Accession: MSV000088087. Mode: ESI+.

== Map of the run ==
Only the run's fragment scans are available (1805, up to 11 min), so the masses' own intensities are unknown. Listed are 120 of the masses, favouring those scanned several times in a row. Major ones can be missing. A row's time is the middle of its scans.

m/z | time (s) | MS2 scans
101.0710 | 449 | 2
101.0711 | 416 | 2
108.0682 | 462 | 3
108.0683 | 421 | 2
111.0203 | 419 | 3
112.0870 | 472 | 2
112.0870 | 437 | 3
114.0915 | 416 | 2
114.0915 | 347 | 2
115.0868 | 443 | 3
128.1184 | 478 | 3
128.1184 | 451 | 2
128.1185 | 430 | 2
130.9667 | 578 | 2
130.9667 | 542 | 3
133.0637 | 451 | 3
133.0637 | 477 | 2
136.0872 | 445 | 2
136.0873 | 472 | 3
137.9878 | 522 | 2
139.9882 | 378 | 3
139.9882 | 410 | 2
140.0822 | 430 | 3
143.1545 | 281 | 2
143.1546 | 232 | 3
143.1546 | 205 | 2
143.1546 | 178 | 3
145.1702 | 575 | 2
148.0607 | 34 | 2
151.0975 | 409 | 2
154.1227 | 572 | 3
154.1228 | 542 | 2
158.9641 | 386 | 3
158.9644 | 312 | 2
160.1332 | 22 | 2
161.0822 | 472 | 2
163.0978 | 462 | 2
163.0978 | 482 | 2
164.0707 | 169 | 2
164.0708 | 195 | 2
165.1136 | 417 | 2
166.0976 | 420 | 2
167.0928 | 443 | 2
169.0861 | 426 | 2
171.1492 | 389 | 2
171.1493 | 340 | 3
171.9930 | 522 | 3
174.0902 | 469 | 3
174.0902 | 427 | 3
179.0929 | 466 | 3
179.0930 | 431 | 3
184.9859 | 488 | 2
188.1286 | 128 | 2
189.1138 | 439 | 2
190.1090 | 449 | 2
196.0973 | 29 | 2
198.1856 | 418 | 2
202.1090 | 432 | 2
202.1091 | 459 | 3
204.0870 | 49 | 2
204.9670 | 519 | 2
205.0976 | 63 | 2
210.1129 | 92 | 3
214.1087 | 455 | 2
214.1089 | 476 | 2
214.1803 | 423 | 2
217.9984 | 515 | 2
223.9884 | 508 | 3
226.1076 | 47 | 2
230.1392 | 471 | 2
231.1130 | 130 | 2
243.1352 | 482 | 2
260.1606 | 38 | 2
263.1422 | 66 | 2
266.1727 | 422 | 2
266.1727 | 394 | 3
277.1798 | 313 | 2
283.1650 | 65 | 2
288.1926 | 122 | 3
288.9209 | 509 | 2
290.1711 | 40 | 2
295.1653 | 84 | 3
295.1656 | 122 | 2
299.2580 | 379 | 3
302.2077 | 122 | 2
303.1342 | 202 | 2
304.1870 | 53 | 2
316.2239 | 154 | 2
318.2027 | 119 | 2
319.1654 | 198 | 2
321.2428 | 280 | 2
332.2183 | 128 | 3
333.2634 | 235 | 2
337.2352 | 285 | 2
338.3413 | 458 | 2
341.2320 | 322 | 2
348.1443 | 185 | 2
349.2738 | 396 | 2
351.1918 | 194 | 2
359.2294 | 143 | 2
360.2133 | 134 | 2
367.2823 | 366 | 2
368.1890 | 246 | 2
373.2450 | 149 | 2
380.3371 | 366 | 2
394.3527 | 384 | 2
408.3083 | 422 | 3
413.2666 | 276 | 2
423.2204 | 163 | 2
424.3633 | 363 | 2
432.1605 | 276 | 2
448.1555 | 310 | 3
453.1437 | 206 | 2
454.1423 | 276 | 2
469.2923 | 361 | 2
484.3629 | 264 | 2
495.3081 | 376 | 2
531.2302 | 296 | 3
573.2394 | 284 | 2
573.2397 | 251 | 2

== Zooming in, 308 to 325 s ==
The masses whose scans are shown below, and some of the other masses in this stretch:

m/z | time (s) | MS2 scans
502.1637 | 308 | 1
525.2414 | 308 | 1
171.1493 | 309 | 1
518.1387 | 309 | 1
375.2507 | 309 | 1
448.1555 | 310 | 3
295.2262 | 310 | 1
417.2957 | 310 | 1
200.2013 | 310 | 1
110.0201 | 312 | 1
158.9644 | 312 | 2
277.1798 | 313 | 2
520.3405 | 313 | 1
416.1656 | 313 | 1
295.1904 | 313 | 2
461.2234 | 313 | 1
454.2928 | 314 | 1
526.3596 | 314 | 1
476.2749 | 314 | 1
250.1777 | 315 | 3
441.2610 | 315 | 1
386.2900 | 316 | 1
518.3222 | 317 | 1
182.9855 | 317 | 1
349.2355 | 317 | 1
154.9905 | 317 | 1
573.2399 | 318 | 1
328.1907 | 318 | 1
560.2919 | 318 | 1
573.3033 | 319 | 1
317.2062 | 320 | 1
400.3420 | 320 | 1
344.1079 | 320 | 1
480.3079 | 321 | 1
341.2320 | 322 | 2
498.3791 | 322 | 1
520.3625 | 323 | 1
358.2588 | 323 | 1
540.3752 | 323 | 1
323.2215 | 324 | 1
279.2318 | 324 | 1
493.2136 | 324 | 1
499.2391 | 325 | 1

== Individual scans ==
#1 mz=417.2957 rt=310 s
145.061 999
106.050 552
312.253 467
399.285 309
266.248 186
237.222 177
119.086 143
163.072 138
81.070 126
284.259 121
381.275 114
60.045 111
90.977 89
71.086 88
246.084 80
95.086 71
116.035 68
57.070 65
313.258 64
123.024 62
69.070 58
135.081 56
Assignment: C21H41N2O6+; most likely C21H40N2O6 as [M+H]+. No structure assigned.
Assigned peaks:
57.070 = C4H9+
60.045 = C2H6NO+
69.070 = C5H9+
71.086 = C5H11+
81.070 = C6H9+
95.086 = C7H11+
106.050 = C3H8NO3+
116.035 = C4H6NO3+
119.086 = C9H11+
135.081 = C9H11O+
145.061 = C5H9N2O3+
163.072 = C5H11N2O4+
237.222 = C16H29O+
266.248 = C17H32NO+
284.259 = C17H34NO2+
312.253 = C18H34NO3+
381.275 = C21H37N2O4+ (loss of 2 H2O)
399.285 = C21H39N2O5+ (loss of H2O)
Chance of each structure for C21H40N2O6 [M+H]+:
CCCCCCCCCCCCCC(O)CC(=O)NCC(=O)NC(CO)C(=O)O (in silico) (15%)
CC(C)CCCCCCCCCCC(O)CC(=O)NCC(=O)NC(CO)C(=O)O (in silico) (6%)
none of these (79%)

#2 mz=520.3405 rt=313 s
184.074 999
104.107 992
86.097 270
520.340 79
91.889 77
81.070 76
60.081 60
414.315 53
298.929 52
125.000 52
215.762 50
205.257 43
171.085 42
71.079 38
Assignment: LPC 18:2, C26H50NO7P, [M+H]+; lysophosphatidylcholine by its class-specific fragments.
Assigned peaks:
60.081 = C3H10N+
81.070 = C6H9+
86.097 = C5H12N+
104.107 = C5H14NO+
125.000 = C2H6O4P+
184.074 = C5H15NO4P+
414.315 = C23H45NO3P+
520.340 = precursor

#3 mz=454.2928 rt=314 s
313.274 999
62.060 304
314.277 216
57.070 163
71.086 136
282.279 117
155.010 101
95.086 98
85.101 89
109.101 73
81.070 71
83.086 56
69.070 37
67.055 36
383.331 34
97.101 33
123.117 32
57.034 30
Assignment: Lipid: LPE 16:0 (C21H44NO7P, [M+H]+).
Assigned peaks:
57.070 = C4H9+
62.060 = C2H8NO+
71.086 = C5H11+
81.070 = C6H9+
83.086 = C6H11+
85.101 = C6H13+
95.086 = C7H11+
109.101 = C8H13+
155.010 = C3H8O5P+
282.279 = C18H36NO+
313.274 = C19H37O3+

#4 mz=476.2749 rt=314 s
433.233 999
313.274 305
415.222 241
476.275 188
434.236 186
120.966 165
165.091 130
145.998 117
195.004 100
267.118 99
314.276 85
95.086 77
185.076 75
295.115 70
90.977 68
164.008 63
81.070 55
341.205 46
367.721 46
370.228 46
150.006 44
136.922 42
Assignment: Elutes with scan 3, and the two masses fit one molecule, C21H44NO7P, as [M+H]+ there and [M+Na]+ here. Tentative: LPE 16:0 (C21H44NO7P, [M+Na]+).
Assigned peaks:
95.086 = C7H11+
145.998 = C2H6NNaO3P+
164.008 = C2H8NNaO4P+
195.004 = C3H9NaO6P+
313.274 = C19H37O3+
415.222 = C19H37NaO6P+ (loss of C2H7NO)
433.233 = C19H39NaO7P+ (loss of C2H5N)
476.275 = precursor

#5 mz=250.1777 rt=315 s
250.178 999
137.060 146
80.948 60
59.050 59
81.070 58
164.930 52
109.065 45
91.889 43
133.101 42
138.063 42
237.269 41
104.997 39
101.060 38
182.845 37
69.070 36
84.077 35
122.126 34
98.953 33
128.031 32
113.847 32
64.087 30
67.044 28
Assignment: Ion formula C13H25NNaO2+; adduct and structure open. This ion alone may not settle the call.

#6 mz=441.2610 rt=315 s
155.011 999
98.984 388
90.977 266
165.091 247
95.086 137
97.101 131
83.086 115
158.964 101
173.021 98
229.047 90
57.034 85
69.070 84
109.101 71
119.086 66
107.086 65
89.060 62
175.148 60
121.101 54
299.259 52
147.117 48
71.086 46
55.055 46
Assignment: A weak lead: LPG O-14:1, C20H41O8P, [M+H]+.
Assigned peaks:
55.055 = C4H7+
57.034 = C3H5O+
69.070 = C5H9+
71.086 = C5H11+
83.086 = C6H11+
89.060 = C4H9O2+
95.086 = C7H11+
97.101 = C7H13+
98.984 = H4O4P+
107.086 = C8H11+
109.101 = C8H13+
119.086 = C9H11+
121.101 = C9H13+
147.117 = C11H15+
155.011 = C3H8O5P+
165.091 = C10H13O2+
173.021 = C3H10O6P+
175.148 = C13H19+
229.047 = C6H14O7P+
299.259 = C18H35O3+

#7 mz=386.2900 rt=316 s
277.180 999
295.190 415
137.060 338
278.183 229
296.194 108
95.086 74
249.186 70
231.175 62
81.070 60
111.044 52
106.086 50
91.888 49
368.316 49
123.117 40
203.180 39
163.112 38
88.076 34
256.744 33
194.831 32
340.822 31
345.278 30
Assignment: C21H40NO5+; most likely C21H36O5 as [M+NH4]+. No structure assigned. Some main peaks are unassigned, so the spectrum may be mixed.

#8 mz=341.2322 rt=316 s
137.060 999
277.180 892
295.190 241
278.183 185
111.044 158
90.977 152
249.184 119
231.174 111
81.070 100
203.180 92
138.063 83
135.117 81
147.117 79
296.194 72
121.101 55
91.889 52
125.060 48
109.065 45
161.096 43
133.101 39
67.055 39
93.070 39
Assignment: C19H33O5+; most likely C19H32O5 as [M+H]+. No structure assigned.
Assigned peaks:
81.070 = C6H9+
109.065 = C7H9O+
111.044 = C6H7O2+
121.101 = C9H13+
125.060 = C7H9O2+
135.117 = C10H15+
137.060 = C8H9O2+
147.117 = C11H15+
161.096 = C11H13O+
203.180 = C15H23+
231.174 = C16H23O+
249.184 = C16H25O2+ (loss of C3H8O3)
277.180 = C17H25O3+
295.190 = C17H27O4+ (loss of C2H6O)
Chance of each structure for C19H32O5 [M+H]+:
COC(=O)CCCCCCCCCCC1(OC)OC(=O)C(C)=C1C (26%)
CCOC(=O)CCCCCCCCCCC1(O)OC(=O)C(C)=C1C (in silico) (3%)
none of these (71%)

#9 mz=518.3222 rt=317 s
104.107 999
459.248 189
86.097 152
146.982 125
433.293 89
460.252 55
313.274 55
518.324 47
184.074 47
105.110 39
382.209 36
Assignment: LPC 16:0, C24H50NO7P, [M+Na]+ (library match).
Assigned peaks:
86.097 = C5H12N+
104.107 = C5H14NO+
146.982 = C2H5NaO4P+
313.274 = C19H37O3+
459.248 = C21H41NaO7P+ (loss of C3H9N)
518.324 = precursor

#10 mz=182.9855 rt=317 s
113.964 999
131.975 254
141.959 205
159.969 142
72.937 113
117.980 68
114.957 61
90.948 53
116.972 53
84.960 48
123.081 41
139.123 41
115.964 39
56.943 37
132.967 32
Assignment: Likely inorganic or metal-containing ion.

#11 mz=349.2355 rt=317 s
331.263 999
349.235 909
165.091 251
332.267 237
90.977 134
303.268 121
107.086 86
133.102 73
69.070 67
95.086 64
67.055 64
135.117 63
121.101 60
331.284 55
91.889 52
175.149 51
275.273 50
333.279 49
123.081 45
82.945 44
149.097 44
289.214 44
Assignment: Ion formula probably C19H34NaO4+. Some main peaks are unassigned, so the spectrum may be mixed.

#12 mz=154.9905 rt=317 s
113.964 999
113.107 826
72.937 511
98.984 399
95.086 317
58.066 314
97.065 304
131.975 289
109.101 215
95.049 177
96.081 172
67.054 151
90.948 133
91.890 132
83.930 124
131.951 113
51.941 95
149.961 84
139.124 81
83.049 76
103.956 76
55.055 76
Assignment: Probably not a sample metabolite as such: iron adduct ion, FeC4H7N2O+.

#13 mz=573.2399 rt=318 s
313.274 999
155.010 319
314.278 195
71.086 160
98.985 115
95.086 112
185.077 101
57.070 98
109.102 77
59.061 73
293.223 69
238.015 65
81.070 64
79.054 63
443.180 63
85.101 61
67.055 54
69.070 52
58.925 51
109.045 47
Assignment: Small ions: 109.102 C8H13+, 95.086 C7H11+, 85.101 C6H13+, 81.070 C6H9+, 79.054 C6H7+, 71.086 C5H11+, 69.070 C5H9+, 67.055 C5H7+, 57.070 C4H9+.

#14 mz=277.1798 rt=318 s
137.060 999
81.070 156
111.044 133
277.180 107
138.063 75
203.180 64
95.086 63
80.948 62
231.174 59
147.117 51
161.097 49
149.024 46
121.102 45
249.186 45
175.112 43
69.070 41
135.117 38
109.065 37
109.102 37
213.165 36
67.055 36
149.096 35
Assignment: Ion formula C17H25O3+; adduct and structure open.
Assigned peaks:
69.070 = C5H9+
81.070 = C6H9+
95.086 = C7H11+
111.044 = C6H7O2+
121.102 = C9H13+
137.060 = C8H9O2+
147.117 = C11H15+
149.024 = C8H5O3+
161.097 = C11H13O+
175.112 = C12H15O+
203.180 = C15H23+ (loss of C2H2O3)
231.174 = C16H23O+ (loss of CH2O2)
249.186 = C16H25O2+ (loss of CO)
277.180 = precursor

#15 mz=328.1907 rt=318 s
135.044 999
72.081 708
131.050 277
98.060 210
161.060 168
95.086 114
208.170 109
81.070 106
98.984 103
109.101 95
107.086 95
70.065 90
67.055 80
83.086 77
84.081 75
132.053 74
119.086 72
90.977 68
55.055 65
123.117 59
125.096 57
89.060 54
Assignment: Ion formula C20H26NO3+; adduct and structure open. Likely class: Benzodioxoles.
Assigned peaks:
55.055 = C4H7+
67.055 = C5H7+
70.065 = C4H8N+
72.081 = C4H10N+
81.070 = C6H9+
83.086 = C6H11+
84.081 = C5H10N+
95.086 = C7H11+
98.060 = C5H8NO+
107.086 = C8H11+
109.101 = C8H13+
119.086 = C9H11+
123.117 = C9H15+
125.096 = C8H13O+
131.050 = C9H7O+
135.044 = C8H7O2+
161.060 = C10H9O2+
208.170 = C13H22NO+

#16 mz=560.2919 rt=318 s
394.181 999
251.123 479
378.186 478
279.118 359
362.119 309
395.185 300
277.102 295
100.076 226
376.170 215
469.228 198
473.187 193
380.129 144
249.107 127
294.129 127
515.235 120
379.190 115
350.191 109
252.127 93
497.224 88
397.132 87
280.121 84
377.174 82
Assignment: Precursor loses C2H7N to 515.235, C3H9NO2 to 469.228. Small ions: 100.076 C5H10NO+.

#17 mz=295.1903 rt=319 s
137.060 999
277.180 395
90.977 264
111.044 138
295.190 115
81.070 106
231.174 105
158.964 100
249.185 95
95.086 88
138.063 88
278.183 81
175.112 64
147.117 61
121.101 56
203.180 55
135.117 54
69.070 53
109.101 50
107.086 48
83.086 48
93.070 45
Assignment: Ion formula C17H27O4+; adduct and structure open.
Assigned peaks:
69.070 = C5H9+
81.070 = C6H9+
83.086 = C6H11+
93.070 = C7H9+
95.086 = C7H11+
107.086 = C8H11+
109.101 = C8H13+
111.044 = C6H7O2+
121.101 = C9H13+
135.117 = C10H15+
137.060 = C8H9O2+
147.117 = C11H15+
175.112 = C12H15O+
203.180 = C15H23+ (loss of C2H4O4)
231.174 = C16H23O+ (loss of CH2O2 + H2O)
249.185 = C16H25O2+ (loss of CH2O2)
277.180 = C17H25O3+ (loss of H2O)
295.190 = precursor

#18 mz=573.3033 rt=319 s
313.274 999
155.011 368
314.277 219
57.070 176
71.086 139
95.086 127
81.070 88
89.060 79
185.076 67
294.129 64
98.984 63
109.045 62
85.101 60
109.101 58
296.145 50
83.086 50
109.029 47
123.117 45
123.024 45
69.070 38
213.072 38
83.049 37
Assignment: Likely the lipid LPI 16:0 (C25H49O12P, [M+H]+).
Assigned peaks:
57.070 = C4H9+
71.086 = C5H11+
81.070 = C6H9+
83.086 = C6H11+
85.101 = C6H13+
89.060 = C4H9O2+
95.086 = C7H11+
98.984 = H4O4P+
109.029 = C6H5O2+
109.101 = C8H13+
123.117 = C9H15+
155.011 = C3H8O5P+
313.274 = C19H37O3+

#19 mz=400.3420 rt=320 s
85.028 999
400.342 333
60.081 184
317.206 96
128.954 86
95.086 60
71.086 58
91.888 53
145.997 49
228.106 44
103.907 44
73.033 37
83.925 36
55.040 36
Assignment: Ion formula C23H46NO4+; adduct and structure open. A better scan would help confirm this.
Assigned peaks:
60.081 = C3H10N+
71.086 = C5H11+
85.028 = C4H5O2+
95.086 = C7H11+
400.342 = precursor

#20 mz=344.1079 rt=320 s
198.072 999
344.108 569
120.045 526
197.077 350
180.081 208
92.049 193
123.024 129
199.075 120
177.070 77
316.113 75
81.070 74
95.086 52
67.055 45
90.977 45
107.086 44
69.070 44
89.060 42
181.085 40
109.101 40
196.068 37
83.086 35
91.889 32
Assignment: Candidate ion formulas, none certain: C22H15FNO2+, score 0.82; C15H23NO4PS+, score 0.15. Assuming C22H15FNO2+: assigned ions: 316.113 C21H15FNO+, 198.072 C13H9FN+, 197.077 C14H10F+, 180.081 C13H10N+, 177.070 C14H9+, 123.024 C7H4FO+, 120.045 C7H6NO+, 92.049 C6H6N+, 67.055 C5H7+.

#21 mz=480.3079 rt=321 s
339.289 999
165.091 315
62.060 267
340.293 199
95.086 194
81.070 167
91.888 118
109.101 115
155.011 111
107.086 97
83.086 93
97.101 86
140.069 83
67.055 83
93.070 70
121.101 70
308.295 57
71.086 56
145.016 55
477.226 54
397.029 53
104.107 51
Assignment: Lipid: LPE 18:1 (C23H46NO7P, [M+H]+).
Assigned peaks:
62.060 = C2H8NO+
67.055 = C5H7+
71.086 = C5H11+
81.070 = C6H9+
83.086 = C6H11+
93.070 = C7H9+
95.086 = C7H11+
97.101 = C7H13+
107.086 = C8H11+
109.101 = C8H13+
121.101 = C9H13+
155.011 = C3H8O5P+
165.091 = C10H13O2+
308.295 = C20H38NO+
339.289 = C21H39O3+

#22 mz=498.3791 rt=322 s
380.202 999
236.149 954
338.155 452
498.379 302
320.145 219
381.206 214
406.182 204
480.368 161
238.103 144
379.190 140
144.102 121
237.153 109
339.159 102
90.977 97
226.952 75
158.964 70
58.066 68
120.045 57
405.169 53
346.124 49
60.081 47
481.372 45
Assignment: lyso-DGTS or lyso-DGTA betaine lipid; LDGTS 18:2; C28H51NO6; [M+H]+. Double-bond position and branching are not determined.
Assigned peaks:
58.066 = C3H8N+
120.045 = C7H6NO+
144.102 = C7H14NO2+
236.149 = C10H22NO5+
480.368 = C28H50NO5+ (loss of H2O)
498.379 = precursor

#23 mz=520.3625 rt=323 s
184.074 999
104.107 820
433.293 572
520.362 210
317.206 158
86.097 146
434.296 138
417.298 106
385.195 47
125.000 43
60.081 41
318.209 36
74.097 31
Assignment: Appears at about the same time as scan 22, and the two masses fit one molecule, C28H51NO6, as [M+H]+ there and [M+Na]+ here. From this scan alone: Small ions: 104.107 C5H14NO+, 86.097 C5H12N+. Possible markers: 104.107 (choline).

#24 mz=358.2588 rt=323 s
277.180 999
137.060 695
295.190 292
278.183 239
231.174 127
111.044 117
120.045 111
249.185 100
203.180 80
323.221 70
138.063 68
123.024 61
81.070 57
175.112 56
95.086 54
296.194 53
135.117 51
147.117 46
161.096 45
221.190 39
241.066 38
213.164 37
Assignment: Appears at about the same time as scan 8, and the two masses fit one molecule, C19H32O5, as [M+H]+ there and [M+NH4]+ here. So this ion is probably C19H36NO5+.
Assigned peaks:
81.070 = C6H9+
95.086 = C7H11+
111.044 = C6H7O2+
135.117 = C10H15+
137.060 = C8H9O2+
147.117 = C11H15+
161.096 = C11H13O+
175.112 = C12H15O+
231.174 = C16H23O+
249.185 = C16H25O2+
277.180 = C17H25O3+
295.190 = C17H27O4+
323.221 = C19H31O4+ (loss of H2O + NH3)
Chance of each structure for C19H32O5 [M+NH4]+:
COC(=O)CCCCCCCCCCC1(OC)OC(=O)C(C)=C1C (38%)
none of these (62%)

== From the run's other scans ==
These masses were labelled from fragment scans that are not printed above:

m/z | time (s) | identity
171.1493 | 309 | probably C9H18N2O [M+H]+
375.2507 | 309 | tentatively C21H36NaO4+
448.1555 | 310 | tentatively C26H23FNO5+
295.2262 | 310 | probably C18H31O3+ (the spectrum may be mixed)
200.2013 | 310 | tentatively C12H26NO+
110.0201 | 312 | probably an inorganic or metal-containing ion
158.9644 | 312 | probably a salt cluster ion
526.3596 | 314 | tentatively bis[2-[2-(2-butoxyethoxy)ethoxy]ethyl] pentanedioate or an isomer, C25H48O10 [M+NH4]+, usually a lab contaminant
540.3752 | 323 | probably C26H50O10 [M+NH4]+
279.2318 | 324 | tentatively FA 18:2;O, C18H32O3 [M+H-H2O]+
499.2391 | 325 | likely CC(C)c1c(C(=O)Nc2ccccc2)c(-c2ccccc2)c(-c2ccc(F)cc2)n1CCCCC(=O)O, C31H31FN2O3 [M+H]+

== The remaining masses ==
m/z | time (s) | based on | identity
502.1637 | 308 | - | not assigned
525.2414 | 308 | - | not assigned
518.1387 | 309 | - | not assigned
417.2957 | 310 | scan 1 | probably C21H40N2O6 [M+H]+
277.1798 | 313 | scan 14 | C17H25O3+
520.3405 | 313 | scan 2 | LPC 18:2, C26H50NO7P [M+H]+
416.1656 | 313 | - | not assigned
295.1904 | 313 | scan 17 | C17H27O4+
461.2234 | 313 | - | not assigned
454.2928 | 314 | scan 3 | LPE 16:0, C21H44NO7P [M+H]+
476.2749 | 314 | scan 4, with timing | probably [M+Na]+ of the molecule that gives 454.2928 (LPE 16:0)
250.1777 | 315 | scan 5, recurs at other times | probably C13H25NNaO2+ (perhaps background, or a peak's tail)
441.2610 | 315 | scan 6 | tentatively LPG O-14:1, C20H41O8P [M+H]+
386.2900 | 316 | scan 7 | probably C21H36O5 [M+NH4]+ (the spectrum may be mixed)
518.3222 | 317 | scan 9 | putatively LPC 16:0, C24H50NO7P [M+Na]+
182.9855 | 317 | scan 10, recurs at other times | probably an inorganic or metal-containing ion (perhaps background, or a peak's tail)
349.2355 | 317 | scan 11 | tentatively C19H34NaO4+ (the spectrum may be mixed)
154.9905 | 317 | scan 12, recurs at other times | probably an iron adduct ion (perhaps background, or a peak's tail)
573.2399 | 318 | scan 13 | not assigned
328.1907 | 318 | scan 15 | C20H26NO3+
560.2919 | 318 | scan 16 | not assigned
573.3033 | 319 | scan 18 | likely LPI 16:0, C25H49O12P [M+H]+
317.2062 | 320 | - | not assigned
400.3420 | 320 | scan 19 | probably C23H46NO4+
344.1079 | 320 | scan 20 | not assigned
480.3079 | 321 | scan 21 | LPE 18:1, C23H46NO7P [M+H]+
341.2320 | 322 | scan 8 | probably C19H32O5 [M+H]+
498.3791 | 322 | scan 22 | LDGTS 18:2, C28H51NO6 [M+H]+
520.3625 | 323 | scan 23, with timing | probably [M+Na]+ of the molecule that gives 498.3791 (LDGTS 18:2)
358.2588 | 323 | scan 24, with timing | probably [M+NH4]+ of the molecule that gives 341.2320 (C19H32O5)
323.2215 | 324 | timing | probably [M+H-H2O]+ of the molecule that gives 341.2320 (C19H32O5)
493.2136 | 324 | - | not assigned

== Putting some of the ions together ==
- At 314 s, 2 masses probably come from one molecule, LPE 16:0 (C21H44NO7P): 454.2928 [M+H]+ and 476.2749 [M+Na]+.
- At 322 s, 3 masses probably come from one molecule, C19H32O5: 341.2320 [M+H]+, 358.2588 [M+NH4]+ and 323.2215 [M+H-H2O]+.
- At 322 s, 2 masses probably come from one molecule, LDGTS 18:2 (C28H51NO6): 498.3791 [M+H]+ and 520.3625 [M+Na]+.